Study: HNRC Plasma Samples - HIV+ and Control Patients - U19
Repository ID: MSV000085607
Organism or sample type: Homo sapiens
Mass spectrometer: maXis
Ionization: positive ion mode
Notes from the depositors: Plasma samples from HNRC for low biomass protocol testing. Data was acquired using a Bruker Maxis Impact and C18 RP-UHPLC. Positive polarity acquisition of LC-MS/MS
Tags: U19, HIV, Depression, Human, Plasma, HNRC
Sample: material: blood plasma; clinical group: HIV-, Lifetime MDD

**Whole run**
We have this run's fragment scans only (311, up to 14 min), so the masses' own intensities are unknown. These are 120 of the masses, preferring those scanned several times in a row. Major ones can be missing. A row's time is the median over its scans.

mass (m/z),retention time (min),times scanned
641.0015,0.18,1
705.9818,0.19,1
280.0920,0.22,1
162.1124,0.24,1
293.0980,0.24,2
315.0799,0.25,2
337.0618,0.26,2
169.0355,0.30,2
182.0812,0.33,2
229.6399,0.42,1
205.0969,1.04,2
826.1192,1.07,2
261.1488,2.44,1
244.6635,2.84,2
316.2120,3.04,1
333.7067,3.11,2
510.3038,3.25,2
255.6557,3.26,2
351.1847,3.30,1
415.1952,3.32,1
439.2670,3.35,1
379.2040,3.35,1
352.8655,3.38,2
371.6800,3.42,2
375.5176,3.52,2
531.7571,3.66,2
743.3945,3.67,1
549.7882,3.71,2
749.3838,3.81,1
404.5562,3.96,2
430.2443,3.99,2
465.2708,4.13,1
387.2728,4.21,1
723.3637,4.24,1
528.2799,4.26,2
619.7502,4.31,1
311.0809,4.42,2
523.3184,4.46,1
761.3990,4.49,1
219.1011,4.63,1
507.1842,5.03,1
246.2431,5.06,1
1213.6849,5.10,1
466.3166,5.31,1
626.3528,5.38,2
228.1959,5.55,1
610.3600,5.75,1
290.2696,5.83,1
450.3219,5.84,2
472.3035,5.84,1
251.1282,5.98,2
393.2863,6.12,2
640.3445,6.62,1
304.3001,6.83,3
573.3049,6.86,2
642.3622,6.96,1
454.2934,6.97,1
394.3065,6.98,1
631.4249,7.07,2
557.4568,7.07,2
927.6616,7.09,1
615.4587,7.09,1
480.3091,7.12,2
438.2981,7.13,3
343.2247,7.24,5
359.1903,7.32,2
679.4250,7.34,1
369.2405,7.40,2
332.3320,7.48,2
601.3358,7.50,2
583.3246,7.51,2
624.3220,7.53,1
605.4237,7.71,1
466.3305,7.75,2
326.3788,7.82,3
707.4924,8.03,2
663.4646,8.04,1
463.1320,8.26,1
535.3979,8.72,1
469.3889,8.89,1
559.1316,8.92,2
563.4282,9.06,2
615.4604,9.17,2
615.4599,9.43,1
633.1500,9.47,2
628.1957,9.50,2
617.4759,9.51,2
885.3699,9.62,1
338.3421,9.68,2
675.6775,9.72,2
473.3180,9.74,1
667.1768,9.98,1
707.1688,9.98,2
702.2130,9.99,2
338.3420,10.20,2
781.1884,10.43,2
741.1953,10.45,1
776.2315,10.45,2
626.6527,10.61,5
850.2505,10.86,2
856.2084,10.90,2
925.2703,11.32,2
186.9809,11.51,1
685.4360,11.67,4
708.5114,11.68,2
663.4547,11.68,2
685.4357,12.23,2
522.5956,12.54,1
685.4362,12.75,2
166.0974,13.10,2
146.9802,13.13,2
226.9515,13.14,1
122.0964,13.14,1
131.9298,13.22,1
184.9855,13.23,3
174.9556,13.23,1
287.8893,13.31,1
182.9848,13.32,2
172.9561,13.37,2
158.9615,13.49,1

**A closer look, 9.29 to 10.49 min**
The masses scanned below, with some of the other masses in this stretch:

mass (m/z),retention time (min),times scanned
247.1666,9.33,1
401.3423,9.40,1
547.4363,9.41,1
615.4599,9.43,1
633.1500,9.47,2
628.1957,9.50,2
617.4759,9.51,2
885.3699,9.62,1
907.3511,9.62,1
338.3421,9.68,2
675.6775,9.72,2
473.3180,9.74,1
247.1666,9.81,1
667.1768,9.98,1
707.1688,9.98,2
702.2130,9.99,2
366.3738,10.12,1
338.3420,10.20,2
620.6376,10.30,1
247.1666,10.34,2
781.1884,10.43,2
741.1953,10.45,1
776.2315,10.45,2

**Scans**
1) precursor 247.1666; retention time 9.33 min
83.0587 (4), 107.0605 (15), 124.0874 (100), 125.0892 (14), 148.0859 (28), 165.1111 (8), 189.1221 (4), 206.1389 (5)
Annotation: Tentative composition C12H19N6+. This spectrum alone may not be enough to confirm it. Confidence 0.77.
Assigned peaks: 107.0605 = C6H7N2+; 124.0874 = C6H10N3+

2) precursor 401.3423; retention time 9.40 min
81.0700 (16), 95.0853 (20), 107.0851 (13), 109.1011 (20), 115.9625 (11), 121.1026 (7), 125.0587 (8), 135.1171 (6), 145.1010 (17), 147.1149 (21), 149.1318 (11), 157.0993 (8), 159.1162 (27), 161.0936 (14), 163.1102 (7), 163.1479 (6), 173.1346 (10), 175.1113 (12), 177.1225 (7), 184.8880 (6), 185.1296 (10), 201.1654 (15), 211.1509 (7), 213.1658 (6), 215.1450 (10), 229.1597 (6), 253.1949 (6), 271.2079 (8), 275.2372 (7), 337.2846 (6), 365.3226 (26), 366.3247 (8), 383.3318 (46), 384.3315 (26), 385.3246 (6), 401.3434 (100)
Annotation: Composition C27H45O2+; not identified further.

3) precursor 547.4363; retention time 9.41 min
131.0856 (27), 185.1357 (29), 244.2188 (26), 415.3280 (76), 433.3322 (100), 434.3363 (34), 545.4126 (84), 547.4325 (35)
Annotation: Tentative composition C34H59O5+. This scan alone may not settle the call.

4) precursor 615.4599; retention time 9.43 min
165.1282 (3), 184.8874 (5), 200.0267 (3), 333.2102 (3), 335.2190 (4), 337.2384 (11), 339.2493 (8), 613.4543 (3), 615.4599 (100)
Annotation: Tentative composition C36H64NaO6+.

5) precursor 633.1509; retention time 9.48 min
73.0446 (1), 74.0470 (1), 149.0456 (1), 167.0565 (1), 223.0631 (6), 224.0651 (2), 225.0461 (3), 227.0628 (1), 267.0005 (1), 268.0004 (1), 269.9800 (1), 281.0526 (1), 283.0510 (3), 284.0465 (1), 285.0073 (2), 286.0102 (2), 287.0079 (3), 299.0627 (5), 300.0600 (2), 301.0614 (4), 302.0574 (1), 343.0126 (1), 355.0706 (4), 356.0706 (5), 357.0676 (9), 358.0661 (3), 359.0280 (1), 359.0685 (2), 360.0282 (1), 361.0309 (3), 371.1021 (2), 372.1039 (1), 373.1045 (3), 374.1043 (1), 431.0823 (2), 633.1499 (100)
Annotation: By mass alone: 167.0565 C6H7N4O2+, 149.0456 C6H5N4O+. Formula: undetermined. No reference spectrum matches.

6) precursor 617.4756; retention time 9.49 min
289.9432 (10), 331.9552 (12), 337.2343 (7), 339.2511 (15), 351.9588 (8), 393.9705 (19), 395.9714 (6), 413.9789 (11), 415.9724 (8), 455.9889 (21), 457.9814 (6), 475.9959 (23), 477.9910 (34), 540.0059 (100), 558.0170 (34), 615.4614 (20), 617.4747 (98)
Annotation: Tentative composition C36H66NaO6+. This scan alone may not settle the call. Much of the strong signal is not assigned to this ion.

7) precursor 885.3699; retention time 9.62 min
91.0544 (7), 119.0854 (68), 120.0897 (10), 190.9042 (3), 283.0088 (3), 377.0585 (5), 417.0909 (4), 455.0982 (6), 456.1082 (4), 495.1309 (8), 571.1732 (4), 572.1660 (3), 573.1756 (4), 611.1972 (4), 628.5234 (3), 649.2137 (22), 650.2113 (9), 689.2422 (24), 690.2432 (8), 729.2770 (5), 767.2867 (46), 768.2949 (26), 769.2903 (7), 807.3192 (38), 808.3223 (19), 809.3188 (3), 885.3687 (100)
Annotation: Tentatively CC(C)(c1ccccc1)c1ccc(OP2(=O)OCC3(CO2)COP(=O)(Oc2ccc(C(C)(C)c4ccccc4)cc2C(C)(C)c2ccccc2)OC3)c(C(C)(C)c2ccccc2)c1 (C53H58O8P2, [M+H]+). Confidence 0.55.
Structure candidates for C53H58O8P2 [M+H]+, most likely first: CC(C)(c1ccccc1)c1ccc(OP2(=O)OCC3(CO2)COP(=O)(Oc2ccc(C(C)(C)c4ccccc4)cc2C(C)(C)c2ccccc2)OC3)c(C(C)(C)c2ccccc2)c1, p=0.55; something else, p=0.45
Assigned peaks: 91.0544 = C7H7+; 119.0854 = C9H11+; 573.1756 = C36H31O3P2+; 689.2422 = C38H43O8P2+; 729.2770 = C41H47O8P2+; 767.2867 = C51H45O3P2+; 768.2949 = C51H46O3P2+•; 807.3192 = C47H53O8P2+; 809.3188 = C50H51O6P2+; 885.3687 = C53H59O8P2+ (precursor)

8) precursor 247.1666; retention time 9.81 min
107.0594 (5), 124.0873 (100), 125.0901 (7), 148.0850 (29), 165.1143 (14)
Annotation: Tentative composition C12H19N6+. Confidence 0.74.
Assigned peaks: 124.0873 = C6H10N3+; 165.1143 = C8H13N4+

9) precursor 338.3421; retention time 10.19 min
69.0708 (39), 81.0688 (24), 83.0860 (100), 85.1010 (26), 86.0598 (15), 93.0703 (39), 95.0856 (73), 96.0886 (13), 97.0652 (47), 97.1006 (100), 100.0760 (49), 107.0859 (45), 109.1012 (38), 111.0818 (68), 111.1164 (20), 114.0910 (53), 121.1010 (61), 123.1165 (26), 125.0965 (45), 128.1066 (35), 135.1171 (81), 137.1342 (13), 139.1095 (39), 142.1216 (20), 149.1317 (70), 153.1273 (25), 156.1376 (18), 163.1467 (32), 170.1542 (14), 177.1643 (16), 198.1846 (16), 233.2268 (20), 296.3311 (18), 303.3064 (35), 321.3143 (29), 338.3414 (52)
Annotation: Ion C22H44NO+, likely [M+H]+ of C22H43NO; structure open. Confidence 0.96.
Assigned peaks: 69.0708 = C5H9+; 83.0860 = C6H11+; 85.1010 = C6H13+; 86.0598 = C4H8NO+; 93.0703 = C7H9+; 95.0856 = C7H11+; 97.0652 = C6H9O+; 97.1006 = C7H13+; 100.0760 = C5H10NO+; 107.0859 = C8H11+; 109.1012 = C8H13+; 111.1164 = C8H15+; 114.0910 = C6H12NO+; 121.1010 = C9H13+; 123.1165 = C9H15+; 125.0965 = C8H13O+; 128.1066 = C7H14NO+; 135.1171 = C10H15+; 149.1317 = C11H17+; 153.1273 = C10H17O+; 156.1376 = C9H18NO+; 170.1542 = C10H20NO+; 177.1643 = C13H21+; 198.1846 = C12H24NO+; 296.3311 = C20H42N+; 321.3143 = C22H41O+; 338.3414 = C22H44NO+ (precursor)

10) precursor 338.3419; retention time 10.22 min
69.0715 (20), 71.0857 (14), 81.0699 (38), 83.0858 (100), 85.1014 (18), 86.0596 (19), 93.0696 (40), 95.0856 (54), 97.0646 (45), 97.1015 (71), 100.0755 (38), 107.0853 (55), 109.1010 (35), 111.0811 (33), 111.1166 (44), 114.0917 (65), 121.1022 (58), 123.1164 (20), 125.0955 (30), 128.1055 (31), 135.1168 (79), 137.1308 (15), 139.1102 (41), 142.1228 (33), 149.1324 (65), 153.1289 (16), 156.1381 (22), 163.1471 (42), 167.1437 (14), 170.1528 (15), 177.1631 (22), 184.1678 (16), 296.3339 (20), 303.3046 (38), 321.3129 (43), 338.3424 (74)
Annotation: Ion C22H44NO+, likely [M+H]+ of C22H43NO; structure open. Confidence 0.96.
Assigned peaks: 71.0857 = C5H11+; 81.0699 = C6H9+; 83.0858 = C6H11+; 85.1014 = C6H13+; 86.0596 = C4H8NO+; 93.0696 = C7H9+; 95.0856 = C7H11+; 97.0646 = C6H9O+; 97.1015 = C7H13+; 100.0755 = C5H10NO+; 107.0853 = C8H11+; 109.1010 = C8H13+; 111.0811 = C7H11O+; 111.1166 = C8H15+; 114.0917 = C6H12NO+; 121.1022 = C9H13+; 123.1164 = C9H15+; 125.0955 = C8H13O+; 135.1168 = C10H15+; 142.1228 = C8H16NO+; 149.1324 = C11H17+; 156.1381 = C9H18NO+; 167.1437 = C11H19O+; 177.1631 = C13H21+; 303.3046 = C22H39+; 338.3424 = C22H44NO+ (precursor)

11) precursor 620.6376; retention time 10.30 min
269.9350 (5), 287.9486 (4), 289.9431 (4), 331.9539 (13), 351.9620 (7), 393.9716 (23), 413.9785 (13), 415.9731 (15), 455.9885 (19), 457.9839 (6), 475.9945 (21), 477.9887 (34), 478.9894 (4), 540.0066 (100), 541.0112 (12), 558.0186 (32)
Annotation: Reads as inorganic or metal-containing ion. This scan alone may not settle the call. Confidence 0.66.

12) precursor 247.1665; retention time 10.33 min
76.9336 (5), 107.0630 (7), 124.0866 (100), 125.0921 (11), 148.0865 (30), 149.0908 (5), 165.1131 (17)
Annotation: Tentative composition C12H19N6+. Confidence 0.74.
Assigned peaks: 124.0866 = C6H10N3+; 148.0865 = C8H10N3+; 165.1131 = C8H13N4+

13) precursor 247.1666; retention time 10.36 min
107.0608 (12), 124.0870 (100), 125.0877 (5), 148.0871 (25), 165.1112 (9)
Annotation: Tentative composition C12H19N6+. Confidence 0.74.
Assigned peaks: 107.0608 = C6H7N2+; 124.0870 = C6H10N3+; 148.0871 = C8H10N3+

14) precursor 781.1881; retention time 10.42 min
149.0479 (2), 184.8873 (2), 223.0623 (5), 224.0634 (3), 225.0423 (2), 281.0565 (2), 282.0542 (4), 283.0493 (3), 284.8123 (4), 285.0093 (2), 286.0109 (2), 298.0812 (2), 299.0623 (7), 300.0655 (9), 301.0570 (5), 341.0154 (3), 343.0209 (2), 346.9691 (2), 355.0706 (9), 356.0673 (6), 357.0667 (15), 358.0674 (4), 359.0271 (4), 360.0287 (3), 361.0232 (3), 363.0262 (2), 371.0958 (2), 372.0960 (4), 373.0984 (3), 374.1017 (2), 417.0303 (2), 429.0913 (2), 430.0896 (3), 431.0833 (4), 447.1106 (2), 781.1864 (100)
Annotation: Reads as siloxane background ion. This scan alone may not settle the call. Confidence 0.93.

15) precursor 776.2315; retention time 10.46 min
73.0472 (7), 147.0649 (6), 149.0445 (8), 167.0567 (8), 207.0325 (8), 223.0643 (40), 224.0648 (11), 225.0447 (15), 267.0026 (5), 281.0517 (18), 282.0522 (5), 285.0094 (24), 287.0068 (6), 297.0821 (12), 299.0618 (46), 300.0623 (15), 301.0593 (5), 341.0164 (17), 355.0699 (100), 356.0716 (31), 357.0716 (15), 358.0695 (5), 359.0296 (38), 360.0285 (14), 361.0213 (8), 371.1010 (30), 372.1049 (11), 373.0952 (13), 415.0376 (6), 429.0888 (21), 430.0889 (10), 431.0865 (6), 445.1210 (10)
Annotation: By mass alone: 167.0567 C6H7N4O2+, 149.0445 C5H9O5+. Formula: undetermined. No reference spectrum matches.

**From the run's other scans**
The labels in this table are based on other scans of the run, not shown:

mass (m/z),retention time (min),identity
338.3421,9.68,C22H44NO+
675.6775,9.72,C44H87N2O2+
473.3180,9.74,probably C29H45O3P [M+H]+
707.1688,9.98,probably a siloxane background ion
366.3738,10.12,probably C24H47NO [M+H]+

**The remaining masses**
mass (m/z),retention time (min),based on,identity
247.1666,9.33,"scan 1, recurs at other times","tentatively C12H19N6+ (perhaps background, or a peak's tail)"
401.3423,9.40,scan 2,probably C27H45O2+
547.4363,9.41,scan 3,tentatively C34H59O5+
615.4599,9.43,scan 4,tentatively C36H64NaO6+
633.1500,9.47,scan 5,unlabelled
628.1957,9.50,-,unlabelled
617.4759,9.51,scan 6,tentatively C36H66NaO6+ (the spectrum may be mixed)
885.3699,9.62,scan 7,"tentatively CC(C)(c1ccccc1)c1ccc(OP2(=O)OCC3(CO2)COP(=O)(Oc2ccc(C(C)(C)c4ccccc4)cc2C(C)(C)c2ccccc2)OC3)c(C(C)(C)c2ccccc2)c1, C53H58O8P2 [M+H]+, usually a lab contaminant"
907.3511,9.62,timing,"probably [M+Na]+ of the molecule that gives 885.3699 (C53H58O8P2), usually a lab contaminant"
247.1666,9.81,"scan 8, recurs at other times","tentatively C12H19N6+ (perhaps background, or a peak's tail)"
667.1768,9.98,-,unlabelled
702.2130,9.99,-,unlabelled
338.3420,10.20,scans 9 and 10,probably C22H43NO [M+H]+
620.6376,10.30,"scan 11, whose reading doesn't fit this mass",unlabelled
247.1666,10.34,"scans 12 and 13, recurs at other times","tentatively C12H19N6+ (perhaps background, or a peak's tail)"
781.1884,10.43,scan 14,probably a siloxane background ion
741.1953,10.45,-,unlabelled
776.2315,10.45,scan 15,unlabelled

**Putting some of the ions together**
- At 9.62 min, 2 masses probably come from one molecule, tentatively CC(C)(c1ccccc1)c1ccc(OP2(=O)OCC3(CO2)COP(=O)(Oc2ccc(C(C)(C)c4ccccc4)cc2C(C)(C)c2ccccc2)OC3)c(C(C)(C)c2ccccc2)c1 (C53H58O8P2), usually a lab contaminant: 885.3699 [M+H]+ and 907.3511 [M+Na]+.